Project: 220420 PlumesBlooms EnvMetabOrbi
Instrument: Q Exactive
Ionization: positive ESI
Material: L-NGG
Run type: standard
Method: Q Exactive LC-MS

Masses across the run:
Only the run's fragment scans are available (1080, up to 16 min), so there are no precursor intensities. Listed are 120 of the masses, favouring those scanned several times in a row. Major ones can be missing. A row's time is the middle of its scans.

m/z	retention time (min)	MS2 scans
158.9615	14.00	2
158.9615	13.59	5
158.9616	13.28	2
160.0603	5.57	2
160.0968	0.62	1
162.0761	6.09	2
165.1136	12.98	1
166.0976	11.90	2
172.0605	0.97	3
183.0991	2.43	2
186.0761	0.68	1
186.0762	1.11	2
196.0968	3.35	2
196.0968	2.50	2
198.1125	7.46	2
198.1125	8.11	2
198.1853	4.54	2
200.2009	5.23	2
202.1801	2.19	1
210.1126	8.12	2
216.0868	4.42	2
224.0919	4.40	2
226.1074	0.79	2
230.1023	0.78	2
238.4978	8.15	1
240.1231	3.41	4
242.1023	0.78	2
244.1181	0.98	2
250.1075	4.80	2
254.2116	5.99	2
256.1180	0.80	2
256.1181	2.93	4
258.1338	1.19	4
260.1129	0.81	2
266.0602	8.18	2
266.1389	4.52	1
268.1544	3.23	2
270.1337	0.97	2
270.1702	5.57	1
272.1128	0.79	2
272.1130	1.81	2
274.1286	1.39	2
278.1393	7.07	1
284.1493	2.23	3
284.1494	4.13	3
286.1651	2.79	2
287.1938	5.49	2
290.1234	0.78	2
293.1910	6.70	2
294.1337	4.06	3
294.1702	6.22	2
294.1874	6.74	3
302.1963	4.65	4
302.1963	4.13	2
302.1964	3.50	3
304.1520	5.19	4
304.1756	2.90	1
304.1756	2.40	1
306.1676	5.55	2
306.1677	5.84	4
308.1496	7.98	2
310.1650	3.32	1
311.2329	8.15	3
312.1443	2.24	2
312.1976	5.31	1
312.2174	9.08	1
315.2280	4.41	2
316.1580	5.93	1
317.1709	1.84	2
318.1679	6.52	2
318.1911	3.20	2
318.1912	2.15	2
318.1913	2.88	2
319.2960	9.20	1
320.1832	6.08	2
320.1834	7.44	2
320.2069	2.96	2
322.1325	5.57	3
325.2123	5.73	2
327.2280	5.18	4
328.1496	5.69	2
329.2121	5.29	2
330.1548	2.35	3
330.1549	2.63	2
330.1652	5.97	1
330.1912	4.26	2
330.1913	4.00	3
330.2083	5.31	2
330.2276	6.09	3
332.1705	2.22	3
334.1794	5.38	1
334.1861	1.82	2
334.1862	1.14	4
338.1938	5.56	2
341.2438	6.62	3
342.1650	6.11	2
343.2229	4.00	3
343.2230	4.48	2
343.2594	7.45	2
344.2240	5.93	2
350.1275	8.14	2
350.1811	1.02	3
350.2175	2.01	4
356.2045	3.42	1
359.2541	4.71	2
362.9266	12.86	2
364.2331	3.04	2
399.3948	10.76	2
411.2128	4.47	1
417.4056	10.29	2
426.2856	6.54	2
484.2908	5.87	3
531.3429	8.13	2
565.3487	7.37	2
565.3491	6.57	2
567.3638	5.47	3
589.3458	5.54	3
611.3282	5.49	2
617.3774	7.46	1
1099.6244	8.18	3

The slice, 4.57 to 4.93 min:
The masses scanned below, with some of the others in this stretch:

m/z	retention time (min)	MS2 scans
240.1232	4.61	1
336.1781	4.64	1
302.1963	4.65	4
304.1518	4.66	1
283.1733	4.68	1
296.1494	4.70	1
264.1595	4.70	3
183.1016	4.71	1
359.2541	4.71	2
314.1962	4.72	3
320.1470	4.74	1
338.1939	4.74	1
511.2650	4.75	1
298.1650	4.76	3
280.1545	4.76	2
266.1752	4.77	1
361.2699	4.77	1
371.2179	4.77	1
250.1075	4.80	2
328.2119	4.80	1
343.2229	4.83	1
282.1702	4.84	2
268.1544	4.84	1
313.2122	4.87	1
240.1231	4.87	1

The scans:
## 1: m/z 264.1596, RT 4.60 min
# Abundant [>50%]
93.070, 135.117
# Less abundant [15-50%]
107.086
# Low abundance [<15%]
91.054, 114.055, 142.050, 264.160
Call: The ion is C15H22NO3+. (p = 1.00).
Assigned peaks:
- 264.160 precursor
- 135.117 C10H15+ (loss of C5H7NO3)
- 114.055 C5H8NO2+ (loss of C10H14O)
- 107.086 C8H11+ (loss of C7H11NO3)
- 93.070 C7H9+ (loss of C8H13NO3)
- 91.054 C7H7+ (loss of C8H15NO3)

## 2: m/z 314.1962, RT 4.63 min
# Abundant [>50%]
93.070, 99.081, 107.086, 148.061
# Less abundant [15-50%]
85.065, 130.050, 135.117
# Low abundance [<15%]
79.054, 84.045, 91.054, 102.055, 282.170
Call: The ion is C16H28NO5+. (p = 1.00).
Assigned peaks:
- 282.170 C15H24NO4+ (loss of CH4O)
- 148.061 C5H10NO4+ (loss of C11H18O)
- 135.117 C10H15+ (loss of C6H13NO5)
- 107.086 C8H11+
- 102.055 C4H8NO2+
- 99.081 C6H11O+
- 93.070 C7H9+
- 91.054 C7H7+
- 85.065 C5H9O+
- 84.045 C4H6NO+
- 79.054 C6H7+

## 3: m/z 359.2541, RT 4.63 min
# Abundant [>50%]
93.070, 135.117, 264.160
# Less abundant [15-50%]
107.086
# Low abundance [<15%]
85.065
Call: Formula C18H34N2O5 ([M+H]+), rings plus double bonds: 3. No structure assigned.
Assigned peaks:
- 264.160 C15H22NO3+
- 135.117 C10H15+
- 107.086 C8H11+
- 93.070 C7H9+
- 85.065 C5H9O+

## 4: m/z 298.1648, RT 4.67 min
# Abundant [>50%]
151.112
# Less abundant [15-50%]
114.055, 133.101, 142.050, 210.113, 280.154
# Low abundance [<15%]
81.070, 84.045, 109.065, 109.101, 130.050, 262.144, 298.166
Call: The ion is C15H24NO5+. (p = 1.00).
Assigned peaks:
- 298.166 precursor
- 280.154 C15H22NO4+ (loss of H2O)
- 262.144 C15H20NO3+ (loss of 2 H2O)
- 210.113 C11H16NO3+ (loss of C4H8O2)
- 151.112 C10H15O+ (loss of C5H9NO4)
- 133.101 C10H13+ (loss of C5H11NO5)
- 114.055 C5H8NO2+ (loss of C10H16O3)
- 109.101 C8H13+ (loss of C7H11NO5)
- 109.065 C7H9O+ (loss of C8H15NO4)
- 84.045 C4H6NO+
- 81.070 C6H9+

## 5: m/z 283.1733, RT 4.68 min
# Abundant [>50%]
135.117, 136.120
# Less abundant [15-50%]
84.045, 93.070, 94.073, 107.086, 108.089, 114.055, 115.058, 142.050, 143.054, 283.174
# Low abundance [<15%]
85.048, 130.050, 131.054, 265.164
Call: Ion C15H24NO4+, likely [M+H]+ of C15H23NO4; structure open. The selected precursor is its M+1 isotope peak. (p = 0.71)

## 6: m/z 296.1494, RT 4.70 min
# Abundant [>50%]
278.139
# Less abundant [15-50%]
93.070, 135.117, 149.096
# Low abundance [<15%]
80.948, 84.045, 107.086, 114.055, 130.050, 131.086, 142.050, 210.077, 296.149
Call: The ion is C15H22NO5+. (p = 1.00).
Assigned peaks:
- 296.149 precursor
- 278.139 C15H20NO4+ (loss of H2O)
- 210.077 C10H12NO4+ (loss of C5H10O)
- 149.096 C10H13O+ (loss of C5H9NO4)
- 135.117 C10H15+ (loss of C5H7NO5)
- 131.086 C10H11+ (loss of C5H11NO5)
- 114.055 C5H8NO2+ (loss of C10H14O3)
- 107.086 C8H11+ (loss of C7H11NO5)
- 93.070 C7H9+
- 84.045 C4H6NO+

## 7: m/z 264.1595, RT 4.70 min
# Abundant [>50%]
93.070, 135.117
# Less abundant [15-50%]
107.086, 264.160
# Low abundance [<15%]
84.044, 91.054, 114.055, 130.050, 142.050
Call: Ion C15H22NO3+, likely [M+H]+ of C15H21NO3; structure open. (p = 0.89).
Assigned peaks:
- 264.160 precursor
- 135.117 C10H15+ (loss of C5H7NO3)
- 114.055 C5H8NO2+ (loss of C10H14O)
- 107.086 C8H11+ (loss of C7H11NO3)
- 93.070 C7H9+ (loss of C8H13NO3)
- 91.054 C7H7+ (loss of C8H15NO3)
- 84.044 C4H6NO+ (loss of C11H16O2)
Candidates for C15H21NO3 [M+H]+, with the chance of each:
- CC1=C(CN2C(=O)CCC2C(=O)O)C(C)(C)CC=C1 (in silico) 0.19
- not listed 0.81

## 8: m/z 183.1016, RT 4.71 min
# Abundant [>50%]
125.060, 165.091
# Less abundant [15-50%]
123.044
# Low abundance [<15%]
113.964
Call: Ion C10H15O3+, likely [M+H]+ of C10H14O3; structure open. (p = 0.79).
Assigned peaks:
- 165.091 C10H13O2+ (loss of H2O)
- 125.060 C7H9O2+ (loss of C3H6O)
- 123.044 C7H7O2+ (loss of C3H8O)

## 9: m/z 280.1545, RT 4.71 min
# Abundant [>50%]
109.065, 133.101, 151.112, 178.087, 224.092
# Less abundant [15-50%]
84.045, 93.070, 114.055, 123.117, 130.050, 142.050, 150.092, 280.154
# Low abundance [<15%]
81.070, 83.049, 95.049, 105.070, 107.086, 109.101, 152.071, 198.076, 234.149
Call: The ion is C15H22NO4+. (p = 1.00).
Assigned peaks:
- 280.154 precursor
- 234.149 C14H20NO2+ (loss of CH2O2)
- 224.092 C11H14NO4+ (loss of C4H8)
- 198.076 C9H12NO4+ (loss of C6H10)
- 178.087 C10H12NO2+ (loss of C5H10O2)
- 152.071 C8H10NO2+ (loss of C7H12O2)
- 151.112 C10H15O+ (loss of C5H7NO3)
- 150.092 C9H12NO+ (loss of C6H10O3)
- 133.101 C10H13+ (loss of C5H9NO4)
- 123.117 C9H15+ (loss of C6H7NO4)
- 114.055 C5H8NO2+ (loss of C10H14O2)
- 109.101 C8H13+ (loss of C7H9NO4)
- 109.065 C7H9O+ (loss of C8H13NO3)
- 107.086 C8H11+ (loss of C7H11NO4)
- 105.070 C8H9+ (loss of C7H13NO4)
- 95.049 C6H7O+ (loss of C9H15NO3)
- 93.070 C7H9+ (loss of C8H13NO4)
- 84.045 C4H6NO+ (loss of C11H16O3)
- 83.049 C5H7O+ (loss of C10H15NO3)
- 81.070 C6H9+ (loss of C9H13NO4)

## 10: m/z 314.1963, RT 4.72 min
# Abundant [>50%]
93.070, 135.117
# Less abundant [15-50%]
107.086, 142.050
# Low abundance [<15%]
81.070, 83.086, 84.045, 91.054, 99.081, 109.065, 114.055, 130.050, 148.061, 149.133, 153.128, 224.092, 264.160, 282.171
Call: Ion C16H28NO5+, likely [M+H]+ of C16H27NO5; structure open. (p = 0.91).
Assigned peaks:
- 282.171 C15H24NO4+ (loss of CH4O)
- 264.160 C15H22NO3+
- 153.128 C10H17O+ (loss of C6H11NO4)
- 149.133 C11H17+ (loss of C5H11NO5)
- 148.061 C5H10NO4+ (loss of C11H18O)
- 135.117 C10H15+ (loss of C6H13NO5)
- 114.055 C5H8NO2+
- 109.065 C7H9O+
- 107.086 C8H11+
- 99.081 C6H11O+
- 93.070 C7H9+
- 91.054 C7H7+
- 84.045 C4H6NO+
- 83.086 C6H11+
- 81.070 C6H9+

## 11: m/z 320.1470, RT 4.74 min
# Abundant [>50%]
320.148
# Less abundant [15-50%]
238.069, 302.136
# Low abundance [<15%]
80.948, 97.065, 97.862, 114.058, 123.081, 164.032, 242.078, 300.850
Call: The ion is C15H23NNaO5+. (p = 0.94).
Assigned peaks:
- 320.148 precursor
- 302.136 C15H21NNaO4+ (loss of H2O)
- 238.069 C9H13NNaO5+ (loss of C6H10)
- 164.032 C6H7NNaO3+ (loss of C9H16O2)
- 123.081 C8H11O+ (loss of C7H12NNaO4)
- 97.065 C6H9O+

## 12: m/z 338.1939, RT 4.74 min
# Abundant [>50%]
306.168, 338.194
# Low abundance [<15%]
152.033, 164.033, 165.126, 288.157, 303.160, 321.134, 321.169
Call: Best ion formula, uncertain: C16H29NNaO5+. (p = 0.70).
Assigned peaks:
- 338.194 precursor
- 306.168 C15H25NNaO4+ (loss of CH4O)
- 165.126 C9H18NaO+ (loss of C7H11NO4)
- 164.033 C6H7NNaO3+ (loss of C10H22O2)
- 152.033 C5H7NNaO3+ (loss of C11H22O2)

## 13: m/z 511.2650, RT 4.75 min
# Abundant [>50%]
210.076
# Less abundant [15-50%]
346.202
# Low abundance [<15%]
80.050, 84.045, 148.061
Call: Best ion formula, uncertain: C25H39N2O9+. (p = 0.53).
Assigned peaks:
- 346.202 C20H28NO4+ (loss of C5H11NO5)
- 210.076 C10H12NO4+
- 148.061 C5H10NO4+
- 84.045 C4H6NO+
- 80.050 C5H6N+

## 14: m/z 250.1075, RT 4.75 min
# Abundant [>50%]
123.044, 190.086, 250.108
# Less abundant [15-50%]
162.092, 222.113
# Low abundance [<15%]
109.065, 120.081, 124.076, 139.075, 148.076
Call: The ion is C13H16NO4+. (p = 0.99).
Assigned peaks:
- 250.108 precursor
- 222.113 C12H16NO3+ (loss of CO)
- 190.086 C11H12NO2+ (loss of C2H4O2)
- 162.092 C10H12NO+ (loss of C3H4O3)
- 148.076 C9H10NO+ (loss of C4H6O3)
- 139.075 C8H11O2+ (loss of C5H5NO2)
- 124.076 C7H10NO+ (loss of C6H6O3)
- 123.044 C7H7O2+ (loss of C6H9NO2)
- 120.081 C8H10N+ (loss of C5H6O4)
- 109.065 C7H9O+ (loss of C6H7NO3)

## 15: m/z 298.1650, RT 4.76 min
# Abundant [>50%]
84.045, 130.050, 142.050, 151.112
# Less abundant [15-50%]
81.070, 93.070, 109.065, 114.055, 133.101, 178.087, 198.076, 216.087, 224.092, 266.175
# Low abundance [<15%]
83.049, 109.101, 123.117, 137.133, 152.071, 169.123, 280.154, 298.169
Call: The ion is C15H24NO5+. (p = 1.00).
Assigned peaks:
- 298.169 precursor
- 280.154 C15H22NO4+ (loss of H2O)
- 224.092 C11H14NO4+ (loss of C4H10O)
- 216.087 C9H14NO5+ (loss of C6H10)
- 198.076 C9H12NO4+ (loss of C6H12O)
- 178.087 C10H12NO2+ (loss of C5H12O3)
- 169.123 C10H17O2+ (loss of C5H7NO3)
- 152.071 C8H10NO2+ (loss of C7H14O3)
- 151.112 C10H15O+ (loss of C5H9NO4)
- 137.133 C10H17+ (loss of C5H7NO5)
- 133.101 C10H13+ (loss of C5H11NO5)
- 123.117 C9H15+ (loss of C6H9NO5)
- 114.055 C5H8NO2+ (loss of C10H16O3)
- 109.101 C8H13+ (loss of C7H11NO5)
- 109.065 C7H9O+ (loss of C8H15NO4)
- 93.070 C7H9+
- 84.045 C4H6NO+
- 83.049 C5H7O+
- 81.070 C6H9+

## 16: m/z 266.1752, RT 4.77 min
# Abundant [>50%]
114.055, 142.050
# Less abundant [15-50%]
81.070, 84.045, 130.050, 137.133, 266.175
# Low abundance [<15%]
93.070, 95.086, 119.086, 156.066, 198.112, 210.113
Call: The ion is C15H24NO3+. (p = 1.00).
Assigned peaks:
- 266.175 precursor
- 210.113 C11H16NO3+ (loss of C4H8)
- 198.112 C10H16NO3+ (loss of C5H8)
- 156.066 C7H10NO3+ (loss of C8H14)
- 137.133 C10H17+ (loss of C5H7NO3)
- 119.086 C9H11+ (loss of C6H13NO3)
- 114.055 C5H8NO2+ (loss of C10H16O)
- 95.086 C7H11+ (loss of C8H13NO3)
- 93.070 C7H9+ (loss of C8H15NO3)
- 84.045 C4H6NO+ (loss of C11H18O2)
- 81.070 C6H9+ (loss of C9H15NO3)

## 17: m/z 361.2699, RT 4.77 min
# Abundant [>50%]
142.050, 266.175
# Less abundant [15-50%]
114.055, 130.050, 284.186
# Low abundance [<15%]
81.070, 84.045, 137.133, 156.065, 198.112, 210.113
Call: Small ions: 156.065 C7H10NO3+, 137.133 C10H17+, 114.055 C5H8NO2+, 84.045 C4H6NO+, 81.070 C6H9+.

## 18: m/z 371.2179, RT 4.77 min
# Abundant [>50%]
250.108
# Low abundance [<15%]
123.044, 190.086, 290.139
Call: Best ion formula, uncertain: C18H31N2O6+. This ion alone may not settle the call. Some main peaks are unassigned, so the spectrum may be mixed.

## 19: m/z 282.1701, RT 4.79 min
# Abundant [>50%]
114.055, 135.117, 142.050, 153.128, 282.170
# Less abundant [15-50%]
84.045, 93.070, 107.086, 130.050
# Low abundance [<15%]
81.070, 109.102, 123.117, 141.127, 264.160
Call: The ion is C15H24NO4+. (p = 1.00).
Assigned peaks:
- 282.170 precursor
- 264.160 C15H22NO3+ (loss of H2O)
- 153.128 C10H17O+ (loss of C5H7NO3)
- 141.127 C9H17O+ (loss of C6H7NO3)
- 135.117 C10H15+ (loss of C5H9NO4)
- 123.117 C9H15+ (loss of C6H9NO4)
- 114.055 C5H8NO2+ (loss of C10H16O2)
- 109.102 C8H13+ (loss of C7H11NO4)
- 107.086 C8H11+ (loss of C7H13NO4)
- 93.070 C7H9+ (loss of C8H15NO4)
- 84.045 C4H6NO+ (loss of C11H18O3)
- 81.070 C6H9+

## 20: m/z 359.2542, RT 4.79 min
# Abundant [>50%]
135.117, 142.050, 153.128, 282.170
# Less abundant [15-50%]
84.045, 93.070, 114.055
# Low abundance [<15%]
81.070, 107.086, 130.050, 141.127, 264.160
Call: Best ion formula, uncertain: C18H35N2O5+. (p = 0.67).
Assigned peaks:
- 282.170 C15H24NO4+
- 264.160 C15H22NO3+
- 153.128 C10H17O+
- 141.127 C9H17O+
- 135.117 C10H15+
- 114.055 C5H8NO2+
- 107.086 C8H11+
- 93.070 C7H9+
- 84.045 C4H6NO+
- 81.070 C6H9+
Candidates for C18H34N2O5 [M+H]+, with the chance of each:
- CCCOCCCCCCCCCC(=O)NC(CCC(N)=O)C(=O)O (in silico) 0.21
- not listed 0.79

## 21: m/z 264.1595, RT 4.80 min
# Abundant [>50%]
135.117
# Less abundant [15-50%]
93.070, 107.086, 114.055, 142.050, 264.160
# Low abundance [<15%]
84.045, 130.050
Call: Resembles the [M+H]+ spectrum of a known compound (CC1=C(CN2CCCC2C(=O)O)C(C)(C)CC=C1, m/z 250.1802); the precursor differs by +O -H2. That gives C15H21NO3 ([M+H]+). Suggests CH2 oxidized to a carbonyl. The scaffold is a hypothesis.
Assigned peaks:
- 264.160 precursor
- 135.117 C10H15+ (loss of C5H7NO3)
- 114.055 C5H8NO2+ (loss of C10H14O)
- 107.086 C8H11+ (loss of C7H11NO3)
- 93.070 C7H9+ (loss of C8H13NO3)
- 84.045 C4H6NO+ (loss of C11H16O2)

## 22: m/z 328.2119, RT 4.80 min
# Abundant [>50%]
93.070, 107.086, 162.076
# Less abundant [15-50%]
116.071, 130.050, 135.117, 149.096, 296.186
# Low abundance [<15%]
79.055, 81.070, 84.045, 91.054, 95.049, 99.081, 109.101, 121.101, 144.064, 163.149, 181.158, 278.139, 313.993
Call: The ion is C17H30NO5+. (p = 1.00).
Assigned peaks:
- 296.186 C16H26NO4+ (loss of CH4O)
- 181.158 C12H21O+ (loss of C5H9NO4)
- 163.149 C12H19+ (loss of C5H11NO5)
- 162.076 C6H12NO4+ (loss of C11H18O)
- 149.096 C10H13O+ (loss of C7H17NO4)
- 135.117 C10H15+ (loss of C7H15NO5)
- 121.101 C9H13+
- 116.071 C5H10NO2+
- 109.101 C8H13+
- 107.086 C8H11+
- 99.081 C6H11O+
- 95.049 C6H7O+
- 93.070 C7H9+
- 91.054 C7H7+
- 84.045 C4H6NO+
- 81.070 C6H9+
- 79.055 C6H7+

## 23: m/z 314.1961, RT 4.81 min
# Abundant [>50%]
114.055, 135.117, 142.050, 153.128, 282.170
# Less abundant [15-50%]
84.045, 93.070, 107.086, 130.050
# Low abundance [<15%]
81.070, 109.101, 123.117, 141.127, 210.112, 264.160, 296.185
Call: Ion C16H28NO5+, likely [M+H]+ of C16H27NO5; structure open. (p = 0.89).
Assigned peaks:
- 296.185 C16H26NO4+ (loss of H2O)
- 282.170 C15H24NO4+ (loss of CH4O)
- 264.160 C15H22NO3+
- 210.112 C11H16NO3+ (loss of C5H12O2)
- 153.128 C10H17O+ (loss of C6H11NO4)
- 141.127 C9H17O+ (loss of C7H11NO4)
- 135.117 C10H15+ (loss of C6H13NO5)
- 123.117 C9H15+ (loss of C7H13NO5)
- 114.055 C5H8NO2+
- 109.101 C8H13+
- 107.086 C8H11+
- 93.070 C7H9+
- 84.045 C4H6NO+
- 81.070 C6H9+

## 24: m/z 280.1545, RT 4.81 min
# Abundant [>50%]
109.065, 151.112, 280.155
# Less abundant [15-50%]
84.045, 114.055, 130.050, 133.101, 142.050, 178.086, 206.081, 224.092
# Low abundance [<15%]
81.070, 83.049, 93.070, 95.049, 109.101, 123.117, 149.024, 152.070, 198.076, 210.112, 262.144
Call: The ion is C15H22NO4+. (p = 1.00).
Assigned peaks:
- 280.155 precursor
- 262.144 C15H20NO3+ (loss of H2O)
- 224.092 C11H14NO4+ (loss of C4H8)
- 210.112 C11H16NO3+ (loss of C4H6O)
- 206.081 C11H12NO3+ (loss of C4H10O)
- 198.076 C9H12NO4+ (loss of C6H10)
- 178.086 C10H12NO2+ (loss of C5H10O2)
- 152.070 C8H10NO2+ (loss of C7H12O2)
- 151.112 C10H15O+ (loss of C5H7NO3)
- 149.024 C8H5O3+ (loss of C7H17NO)
- 133.101 C10H13+ (loss of C5H9NO4)
- 123.117 C9H15+ (loss of C6H7NO4)
- 114.055 C5H8NO2+ (loss of C10H14O2)
- 109.101 C8H13+ (loss of C7H9NO4)
- 109.065 C7H9O+ (loss of C8H13NO3)
- 95.049 C6H7O+ (loss of C9H15NO3)
- 93.070 C7H9+ (loss of C8H13NO4)
- 84.045 C4H6NO+ (loss of C11H16O3)
- 83.049 C5H7O+ (loss of C10H15NO3)
- 81.070 C6H9+ (loss of C9H13NO4)

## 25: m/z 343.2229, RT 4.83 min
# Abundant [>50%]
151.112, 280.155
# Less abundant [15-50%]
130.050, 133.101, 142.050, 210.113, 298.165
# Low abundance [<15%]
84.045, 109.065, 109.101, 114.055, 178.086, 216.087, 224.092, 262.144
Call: Best ion formula, uncertain: C17H31N2O5+. (p = 0.77).
Assigned peaks:
- 298.165 C15H24NO5+ (loss of C2H7N)
- 280.155 C15H22NO4+
- 262.144 C15H20NO3+
- 216.087 C9H14NO5+ (loss of C8H17N)
- 210.113 C11H16NO3+ (loss of C6H15NO2)
- 178.086 C10H12NO2+
- 151.112 C10H15O+ (loss of C7H16N2O4)
- 133.101 C10H13+
- 114.055 C5H8NO2+
- 109.101 C8H13+
- 109.065 C7H9O+
- 84.045 C4H6NO+

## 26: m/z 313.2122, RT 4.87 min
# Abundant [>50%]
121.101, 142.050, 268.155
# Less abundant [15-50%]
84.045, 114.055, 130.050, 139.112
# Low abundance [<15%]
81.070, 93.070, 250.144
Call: The ion is C16H29N2O4+. (p = 0.94).
Assigned peaks:
- 268.155 C14H22NO4+ (loss of C2H7N)
- 250.144 C14H20NO3+
- 139.112 C9H15O+ (loss of C7H14N2O3)
- 121.101 C9H13+ (loss of C7H16N2O4)
- 114.055 C5H8NO2+ (loss of C11H21NO2)
- 93.070 C7H9+
- 84.045 C4H6NO+
- 81.070 C6H9+

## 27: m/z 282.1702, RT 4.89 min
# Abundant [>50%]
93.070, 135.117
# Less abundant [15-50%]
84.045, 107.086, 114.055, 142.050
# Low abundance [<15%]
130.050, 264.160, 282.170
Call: Ion C15H24NO4+, likely [M+H]+ of C15H23NO4; structure open. (p = 0.77).
Assigned peaks:
- 282.170 precursor
- 264.160 C15H22NO3+ (loss of H2O)
- 135.117 C10H15+ (loss of C5H9NO4)
- 114.055 C5H8NO2+ (loss of C10H16O2)
- 107.086 C8H11+ (loss of C7H13NO4)
- 93.070 C7H9+ (loss of C8H15NO4)
- 84.045 C4H6NO+ (loss of C11H18O3)

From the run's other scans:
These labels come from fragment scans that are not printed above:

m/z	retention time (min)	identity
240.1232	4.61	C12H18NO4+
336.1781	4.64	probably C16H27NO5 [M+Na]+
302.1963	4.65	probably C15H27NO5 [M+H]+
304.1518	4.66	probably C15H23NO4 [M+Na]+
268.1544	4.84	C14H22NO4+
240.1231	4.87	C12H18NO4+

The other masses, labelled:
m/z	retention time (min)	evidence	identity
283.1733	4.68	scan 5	perhaps an isotope peak of C15H24NO4+
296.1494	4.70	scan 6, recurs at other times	C15H22NO5+ (perhaps background, or a peak's tail)
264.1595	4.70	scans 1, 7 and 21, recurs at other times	probably C15H21NO3 [M+H]+ (perhaps background, or a peak's tail)
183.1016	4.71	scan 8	probably C10H14O3 [M+H]+
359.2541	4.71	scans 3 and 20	probably C18H34N2O5 [M+H]+
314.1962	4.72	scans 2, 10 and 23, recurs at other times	probably C16H27NO5 [M+H]+ (perhaps background, or a peak's tail)
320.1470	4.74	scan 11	C15H23NNaO5+
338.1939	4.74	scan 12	tentatively C16H29NNaO5+
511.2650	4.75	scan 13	tentatively C25H39N2O9+
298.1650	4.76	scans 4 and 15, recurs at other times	C15H24NO5+ (perhaps background, or a peak's tail)
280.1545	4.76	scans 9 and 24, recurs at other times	C15H22NO4+ (perhaps background, or a peak's tail)
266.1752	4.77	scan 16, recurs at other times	C15H24NO3+ (perhaps background, or a peak's tail)
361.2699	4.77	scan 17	unknown
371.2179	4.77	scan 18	tentatively C18H31N2O6+ (the spectrum may be mixed)
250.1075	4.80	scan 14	C13H16NO4+
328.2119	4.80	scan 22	C17H30NO5+
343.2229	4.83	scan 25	tentatively C17H31N2O5+
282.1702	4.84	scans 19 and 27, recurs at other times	probably C15H23NO4 [M+H]+ (perhaps background, or a peak's tail)
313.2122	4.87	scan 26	C16H29N2O4+